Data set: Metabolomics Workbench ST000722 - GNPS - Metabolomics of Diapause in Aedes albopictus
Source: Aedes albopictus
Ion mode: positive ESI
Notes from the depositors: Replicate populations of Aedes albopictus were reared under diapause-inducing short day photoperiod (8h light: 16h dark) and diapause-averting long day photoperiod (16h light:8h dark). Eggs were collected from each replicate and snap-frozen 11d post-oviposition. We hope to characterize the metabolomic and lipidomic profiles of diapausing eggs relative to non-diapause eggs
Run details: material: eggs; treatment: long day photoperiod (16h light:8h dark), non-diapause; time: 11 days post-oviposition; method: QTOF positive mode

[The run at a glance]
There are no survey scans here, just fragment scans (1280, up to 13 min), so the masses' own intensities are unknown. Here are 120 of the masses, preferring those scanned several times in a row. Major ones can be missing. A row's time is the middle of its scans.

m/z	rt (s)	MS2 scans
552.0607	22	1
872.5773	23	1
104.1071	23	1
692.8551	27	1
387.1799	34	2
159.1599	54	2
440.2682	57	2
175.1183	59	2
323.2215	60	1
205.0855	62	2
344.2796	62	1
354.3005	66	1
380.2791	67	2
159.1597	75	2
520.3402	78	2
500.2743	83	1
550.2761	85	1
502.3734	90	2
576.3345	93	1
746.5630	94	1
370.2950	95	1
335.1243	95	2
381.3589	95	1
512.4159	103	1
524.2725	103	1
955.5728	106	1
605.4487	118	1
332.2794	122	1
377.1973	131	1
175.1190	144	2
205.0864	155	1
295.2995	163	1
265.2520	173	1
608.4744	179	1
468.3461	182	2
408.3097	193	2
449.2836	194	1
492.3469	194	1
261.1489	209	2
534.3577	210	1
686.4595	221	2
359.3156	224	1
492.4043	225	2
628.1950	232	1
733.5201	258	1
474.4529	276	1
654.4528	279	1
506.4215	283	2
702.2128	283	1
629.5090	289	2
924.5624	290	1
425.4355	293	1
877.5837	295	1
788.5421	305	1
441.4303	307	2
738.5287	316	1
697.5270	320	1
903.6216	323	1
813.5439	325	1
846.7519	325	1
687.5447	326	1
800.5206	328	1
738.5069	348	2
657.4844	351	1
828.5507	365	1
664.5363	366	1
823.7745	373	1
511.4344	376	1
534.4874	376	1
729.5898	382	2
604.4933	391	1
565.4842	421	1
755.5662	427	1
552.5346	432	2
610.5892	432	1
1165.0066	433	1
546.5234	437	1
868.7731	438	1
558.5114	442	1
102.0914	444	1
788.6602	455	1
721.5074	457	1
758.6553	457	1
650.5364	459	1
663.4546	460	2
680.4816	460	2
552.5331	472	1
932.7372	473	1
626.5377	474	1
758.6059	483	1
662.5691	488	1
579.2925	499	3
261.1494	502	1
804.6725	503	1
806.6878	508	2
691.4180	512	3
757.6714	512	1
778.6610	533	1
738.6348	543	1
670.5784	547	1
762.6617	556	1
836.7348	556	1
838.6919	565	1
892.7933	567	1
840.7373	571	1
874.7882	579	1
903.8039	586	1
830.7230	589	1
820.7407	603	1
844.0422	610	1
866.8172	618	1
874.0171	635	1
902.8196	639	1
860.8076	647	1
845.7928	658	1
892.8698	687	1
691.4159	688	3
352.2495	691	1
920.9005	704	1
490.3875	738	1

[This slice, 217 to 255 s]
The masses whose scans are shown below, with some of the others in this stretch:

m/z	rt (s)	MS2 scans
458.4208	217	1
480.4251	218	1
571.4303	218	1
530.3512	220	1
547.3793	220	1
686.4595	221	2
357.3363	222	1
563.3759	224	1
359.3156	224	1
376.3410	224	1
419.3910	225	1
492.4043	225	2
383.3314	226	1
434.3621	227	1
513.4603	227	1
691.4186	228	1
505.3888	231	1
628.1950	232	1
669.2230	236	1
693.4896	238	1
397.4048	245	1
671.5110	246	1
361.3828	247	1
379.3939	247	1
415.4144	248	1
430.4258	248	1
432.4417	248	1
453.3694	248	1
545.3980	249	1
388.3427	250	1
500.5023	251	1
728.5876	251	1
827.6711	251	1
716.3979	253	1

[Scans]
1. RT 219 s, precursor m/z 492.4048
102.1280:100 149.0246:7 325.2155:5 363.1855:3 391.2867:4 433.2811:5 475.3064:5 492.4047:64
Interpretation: Ion formula probably C30H54NO4+. The call may need more than this one scan. (p = 0.57).
Assigned peaks:
  492.4047 C30H54NO4+ precursor
  391.2867 C24H39O4+

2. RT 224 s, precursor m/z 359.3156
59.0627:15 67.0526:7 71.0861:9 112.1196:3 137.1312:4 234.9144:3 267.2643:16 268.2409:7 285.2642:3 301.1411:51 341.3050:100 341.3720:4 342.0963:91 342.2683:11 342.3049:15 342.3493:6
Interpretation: Tentatively the lipid MG 18:0 (C21H42O4, [M+H]+).

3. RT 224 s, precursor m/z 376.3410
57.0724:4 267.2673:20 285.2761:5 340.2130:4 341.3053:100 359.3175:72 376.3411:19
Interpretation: Appears at about the same time as scan 2, and together they fit one molecule, C21H42O4, as [M+H]+ there and [M+NH4]+ here. That would make the ion C21H46NO4+.
Assigned peaks:
  376.3411 C21H46NO4+ precursor
  359.3175 C21H43O4+ (NH3 lost)
  341.3053 C21H41O3+ (H2O + NH3 lost)
  267.2673 C18H35O+

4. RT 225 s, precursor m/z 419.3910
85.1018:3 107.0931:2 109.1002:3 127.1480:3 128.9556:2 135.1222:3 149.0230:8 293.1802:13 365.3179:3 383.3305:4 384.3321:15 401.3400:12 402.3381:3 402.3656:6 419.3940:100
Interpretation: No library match. No formula scored well. Losses from the precursor: NH3 to 402.3656. Low-mass fragments fit 127.1480 C9H19+, 85.1018 C6H13+.

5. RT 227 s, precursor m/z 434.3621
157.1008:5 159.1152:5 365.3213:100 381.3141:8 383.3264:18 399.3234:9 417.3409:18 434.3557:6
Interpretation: The ion is C27H48NO3+.

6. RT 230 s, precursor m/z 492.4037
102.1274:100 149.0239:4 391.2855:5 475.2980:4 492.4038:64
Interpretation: Ion formula probably C30H54NO4+. (p = 0.81).
Assigned peaks:
  492.4038 C30H54NO4+ precursor
  391.2855 C24H39O4+

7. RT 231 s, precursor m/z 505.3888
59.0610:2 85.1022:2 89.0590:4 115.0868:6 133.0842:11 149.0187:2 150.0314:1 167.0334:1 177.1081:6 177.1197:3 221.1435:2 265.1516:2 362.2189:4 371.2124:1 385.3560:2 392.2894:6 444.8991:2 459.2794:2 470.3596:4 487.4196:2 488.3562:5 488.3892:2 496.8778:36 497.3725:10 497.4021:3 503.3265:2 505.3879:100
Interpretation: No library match. No formula scored well. Low-mass fragments fit 115.0868 C5H11N2O+, 89.0590 C4H9O2+, 85.1022 C6H13+, 59.0610 C2H7N2+.

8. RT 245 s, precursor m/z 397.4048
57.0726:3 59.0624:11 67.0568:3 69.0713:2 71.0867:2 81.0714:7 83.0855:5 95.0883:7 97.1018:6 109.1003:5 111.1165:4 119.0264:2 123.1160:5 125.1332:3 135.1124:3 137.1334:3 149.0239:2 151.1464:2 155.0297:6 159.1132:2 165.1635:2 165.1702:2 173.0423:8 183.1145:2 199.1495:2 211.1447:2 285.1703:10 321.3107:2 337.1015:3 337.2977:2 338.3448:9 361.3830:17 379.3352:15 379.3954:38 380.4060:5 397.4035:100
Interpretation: Likely formula C26H52O2 ([M+H]+, ion C26H53O2+). (p = 0.85).
Chance of each structure for C26H52O2 [M+H]+:
  hexacosanoate, CCCCCCCCCCCCCCCCCCCCCCCCCC(=O)O, p=0.16
  11-hydroxyhexacosan-3-one, CCCCCCCCCCCCCCCC(O)CCCCCCCC(=O)CC, p=0.07
  26-hydroxy-2-hexacosanone, CC(=O)CCCCCCCCCCCCCCCCCCCCCCCCO, p=0.06
  other, p=0.71
Assigned peaks:
  397.4035 C26H53O2+ precursor
  379.3954 C26H51O+ (H2O lost)
  361.3830 C26H49+ (2 H2O lost)
  165.1635 C12H21+
  137.1334 C10H17+
  125.1332 C9H17+
  123.1160 C9H15+
  111.1165 C8H15+
  109.1003 C8H13+
  97.1018 C7H13+
  83.0855 C6H11+
  71.0867 C5H11+

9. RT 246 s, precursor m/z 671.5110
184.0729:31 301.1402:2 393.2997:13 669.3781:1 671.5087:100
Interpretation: Fragments are those of a sphingomyelin. Mass fits SM 32:3;O2, C37H71N2O6P, as [M+H]+.
Assigned peaks:
  671.5087 C37H72N2O6P+ precursor
  184.0729 C5H15NO4P+

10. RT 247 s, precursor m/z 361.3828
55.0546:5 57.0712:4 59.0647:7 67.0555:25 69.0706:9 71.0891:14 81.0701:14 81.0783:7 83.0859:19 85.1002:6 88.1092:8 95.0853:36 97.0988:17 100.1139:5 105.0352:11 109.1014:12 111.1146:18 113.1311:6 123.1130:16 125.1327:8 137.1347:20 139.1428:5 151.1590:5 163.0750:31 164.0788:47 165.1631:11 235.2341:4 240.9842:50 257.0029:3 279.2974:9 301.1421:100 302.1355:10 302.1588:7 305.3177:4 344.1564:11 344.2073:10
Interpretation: Appears at about the same time as scan 8, and together they fit one molecule, C26H52O2, as [M+H]+ there and [M+H-2H2O]+ here. Without that clue: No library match. No formula scored well. Low-mass fragments fit 125.1327 C9H17+, 109.1014 C8H13+, 95.0853 C7H11+, 85.1002 C6H13+, 83.0859 C6H11+, 81.0701 C6H9+, 69.0706 C5H9+, 55.0546 C4H7+.

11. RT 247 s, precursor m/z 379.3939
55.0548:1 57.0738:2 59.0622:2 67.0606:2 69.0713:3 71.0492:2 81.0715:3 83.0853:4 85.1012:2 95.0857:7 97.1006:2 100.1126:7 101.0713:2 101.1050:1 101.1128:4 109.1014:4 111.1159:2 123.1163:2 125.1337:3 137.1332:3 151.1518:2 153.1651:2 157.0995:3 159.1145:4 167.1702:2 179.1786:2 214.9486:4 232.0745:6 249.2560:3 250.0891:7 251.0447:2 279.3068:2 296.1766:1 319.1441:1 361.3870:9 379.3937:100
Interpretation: Appears at about the same time as scan 8, and the two masses fit one molecule, C26H52O2, as [M+H]+ there and [M+H-H2O]+ here. Without that clue: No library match. No formula scored well. Low-mass fragments fit 137.1332 C10H17+, 123.1163 C9H15+, 111.1159 C8H15+, 109.1014 C8H13+, 101.0713 C4H9N2O+, 100.1126 C6H14N+, 97.1006 C7H13+, 95.0857 C7H11+, 85.1012 C6H13+, 83.0853 C6H11+, 55.0548 C4H7+.

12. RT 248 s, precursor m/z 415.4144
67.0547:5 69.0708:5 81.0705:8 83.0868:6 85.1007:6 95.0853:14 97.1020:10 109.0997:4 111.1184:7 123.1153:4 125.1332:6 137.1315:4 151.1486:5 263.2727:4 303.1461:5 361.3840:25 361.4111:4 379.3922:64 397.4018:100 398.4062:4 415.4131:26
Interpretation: The ion is C26H55O3+. (p = 0.97). Class: Fatty Acyls.
Assigned peaks:
  415.4131 C26H55O3+ precursor
  397.4018 C26H53O2+ (H2O lost)
  379.3922 C26H51O+ (2 H2O lost)
  361.3840 C26H49+ (3 H2O lost)
  151.1486 C11H19+
  125.1332 C9H17+
  97.1020 C7H13+
  95.0853 C7H11+
  85.1007 C6H13+
  81.0705 C6H9+
  69.0708 C5H9+
  67.0547 C5H7+

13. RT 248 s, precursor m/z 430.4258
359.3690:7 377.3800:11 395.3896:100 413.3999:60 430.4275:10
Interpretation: The ion is C26H56NO3+. (p = 1.00). Class: Fatty Acyls.
Assigned peaks:
  430.4275 C26H56NO3+ precursor
  413.3999 C26H53O3+ (NH3 lost)
  395.3896 C26H51O2+ (H2O + NH3 lost)
  377.3800 C26H49O+ (2 H2O + NH3 lost)
  359.3690 C26H47+

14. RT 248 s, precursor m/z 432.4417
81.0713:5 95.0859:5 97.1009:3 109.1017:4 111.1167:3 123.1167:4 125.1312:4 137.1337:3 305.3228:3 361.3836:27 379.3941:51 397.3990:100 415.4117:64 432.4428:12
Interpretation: Likely formula C26H54O3 ([M+NH4]+, ion C26H58NO3+). (p = 0.75).
Chance of each structure for C26H54O3 [M+NH4]+:
  hexacosane-1,3,25-triol, CC(O)CCCCCCCCCCCCCCCCCCCCCC(O)CCO, p=0.09
  OCCCCCCCCCCCCCCCCCCCCCCCCC(O)CO (in silico), p=0.05
  other, p=0.86
Assigned peaks:
  432.4428 C26H58NO3+ precursor
  415.4117 C26H55O3+ (NH3 lost)
  379.3941 C26H51O+ (2 H2O + NH3 lost)
  361.3836 C26H49+
  109.1017 C8H13+
  95.0859 C7H11+

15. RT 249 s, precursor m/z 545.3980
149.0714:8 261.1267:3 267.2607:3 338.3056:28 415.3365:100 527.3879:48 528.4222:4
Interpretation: Likely formula C29H56N2O5S ([M+H]+, ion C29H57N2O5S+). (p = 0.94). Class: Fatty Acyls.
Chance of each structure for C29H56N2O5S [M+H]+:
  CCCCCCCCCCCCCCCCCC(=O)SCCNC(=O)CCNC(=O)C(O)C(C)(C)CO (in silico), p=0.17
  other, p=0.83
Assigned peaks:
  527.3879 C29H55N2O4S+ (H2O lost)
  338.3056 C21H40NO2+
  149.0714 C8H9N2O+

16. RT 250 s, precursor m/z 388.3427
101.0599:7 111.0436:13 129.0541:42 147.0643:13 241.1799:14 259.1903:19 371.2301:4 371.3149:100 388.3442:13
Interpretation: The ion is C22H46NO4+. (p = 1.00). Class: Fatty Acyls.
Assigned peaks:
  388.3442 C22H46NO4+ precursor
  371.3149 C22H43O4+ (NH3 lost)
  259.1903 C14H27O4+
  147.0643 C6H11O4+
  129.0541 C6H9O3+
  111.0436 C6H7O2+
  101.0599 C5H9O2+

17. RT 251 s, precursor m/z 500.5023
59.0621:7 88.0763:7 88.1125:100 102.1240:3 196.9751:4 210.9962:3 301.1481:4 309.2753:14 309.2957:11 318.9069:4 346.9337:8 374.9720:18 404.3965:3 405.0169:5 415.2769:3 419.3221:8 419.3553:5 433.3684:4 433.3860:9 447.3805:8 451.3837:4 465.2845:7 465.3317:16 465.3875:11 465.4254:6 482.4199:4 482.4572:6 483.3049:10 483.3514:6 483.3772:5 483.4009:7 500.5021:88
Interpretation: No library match. No formula scored well. Low-mass fragments fit 88.1125 C5H14N+, 88.0763 C4H10NO+.

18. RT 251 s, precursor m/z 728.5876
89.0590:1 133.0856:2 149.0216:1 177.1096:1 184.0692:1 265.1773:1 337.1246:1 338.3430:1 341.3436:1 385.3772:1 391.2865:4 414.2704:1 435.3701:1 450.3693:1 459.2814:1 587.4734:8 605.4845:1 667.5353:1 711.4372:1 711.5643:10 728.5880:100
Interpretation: Likely formula C38H78O11 ([M+NH4]+, ion C38H82NO11+). (p = 0.77).
Chance of each structure for C38H78O11 [M+NH4]+:
  CCCCCCCCCCCCCCCCCCOCCOCCOCCOCCOCCOCCOCCOCCOCCOCCO, p=0.46
  CCCCCCCCCCCCCCCCOCC(C)OCC(C)OCCOCCOCCOCCOCCOCCOCCOCCO (in silico), p=0.03
  other, p=0.51
Assigned peaks:
  728.5880 C38H82NO11+ precursor
  711.5643 C38H79O11+ (NH3 lost)
  667.5353 C36H75O10+ (C2H7NO lost)
  459.2814 C20H43O11+
  435.3701 C24H51O6+
  414.2704 C18H40NO9+
  341.3436 C22H45O2+
  338.3430 C22H44NO+

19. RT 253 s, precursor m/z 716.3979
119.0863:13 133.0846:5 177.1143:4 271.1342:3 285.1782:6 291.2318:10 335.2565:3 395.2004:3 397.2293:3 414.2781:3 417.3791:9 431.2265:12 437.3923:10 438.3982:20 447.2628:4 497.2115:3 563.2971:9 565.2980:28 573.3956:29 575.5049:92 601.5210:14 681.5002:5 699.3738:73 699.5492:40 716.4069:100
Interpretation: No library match. No formula scored well. Losses from the precursor: NH3 to 699.3738. Low-mass fragments fit 119.0863 C9H11+.

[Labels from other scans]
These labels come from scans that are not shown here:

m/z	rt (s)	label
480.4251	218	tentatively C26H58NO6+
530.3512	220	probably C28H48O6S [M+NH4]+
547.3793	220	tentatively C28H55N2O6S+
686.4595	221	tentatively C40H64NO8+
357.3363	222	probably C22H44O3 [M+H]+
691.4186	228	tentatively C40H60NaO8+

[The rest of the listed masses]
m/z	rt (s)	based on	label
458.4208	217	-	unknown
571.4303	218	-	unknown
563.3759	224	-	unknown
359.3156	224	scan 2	tentatively MG 18:0, C21H42O4 [M+H]+
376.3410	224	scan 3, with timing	probably [M+NH4]+ of the molecule that gives 359.3156 (tentatively MG 18:0)
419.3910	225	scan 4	unknown
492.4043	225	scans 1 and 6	tentatively C30H54NO4+
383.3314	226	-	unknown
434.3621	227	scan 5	probably C27H48NO3+
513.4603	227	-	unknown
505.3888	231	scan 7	unknown
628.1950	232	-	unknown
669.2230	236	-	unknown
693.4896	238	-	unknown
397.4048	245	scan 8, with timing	probably [M+H-H2O]+ of the molecule that gives 432.4417 (C26H54O3)
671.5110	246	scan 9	SM 32:3;O2, C37H71N2O6P [M+H]+
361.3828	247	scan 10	unknown
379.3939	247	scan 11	unknown
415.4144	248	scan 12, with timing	probably [M+H]+ of the molecule that gives 432.4417 (C26H54O3)
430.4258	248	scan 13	C26H56NO3+
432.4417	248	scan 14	probably C26H54O3 [M+NH4]+
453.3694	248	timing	probably [M+K]+ of the molecule that gives 432.4417 (C26H54O3)
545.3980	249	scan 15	probably C29H56N2O5S [M+H]+
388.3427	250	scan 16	C22H46NO4+
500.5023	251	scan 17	unknown
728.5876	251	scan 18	probably C38H78O11 [M+NH4]+
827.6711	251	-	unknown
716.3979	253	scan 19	unknown

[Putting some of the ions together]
- At 224 s, 2 masses probably come from one molecule, tentatively MG 18:0 (C21H42O4): 359.3156 [M+H]+ and 376.3410 [M+NH4]+.
- At 248 s, 4 masses probably come from one molecule, C26H54O3: 432.4417 [M+NH4]+, 415.4144 [M+H]+, 453.3694 [M+K]+ and 397.4048 [M+H-H2O]+.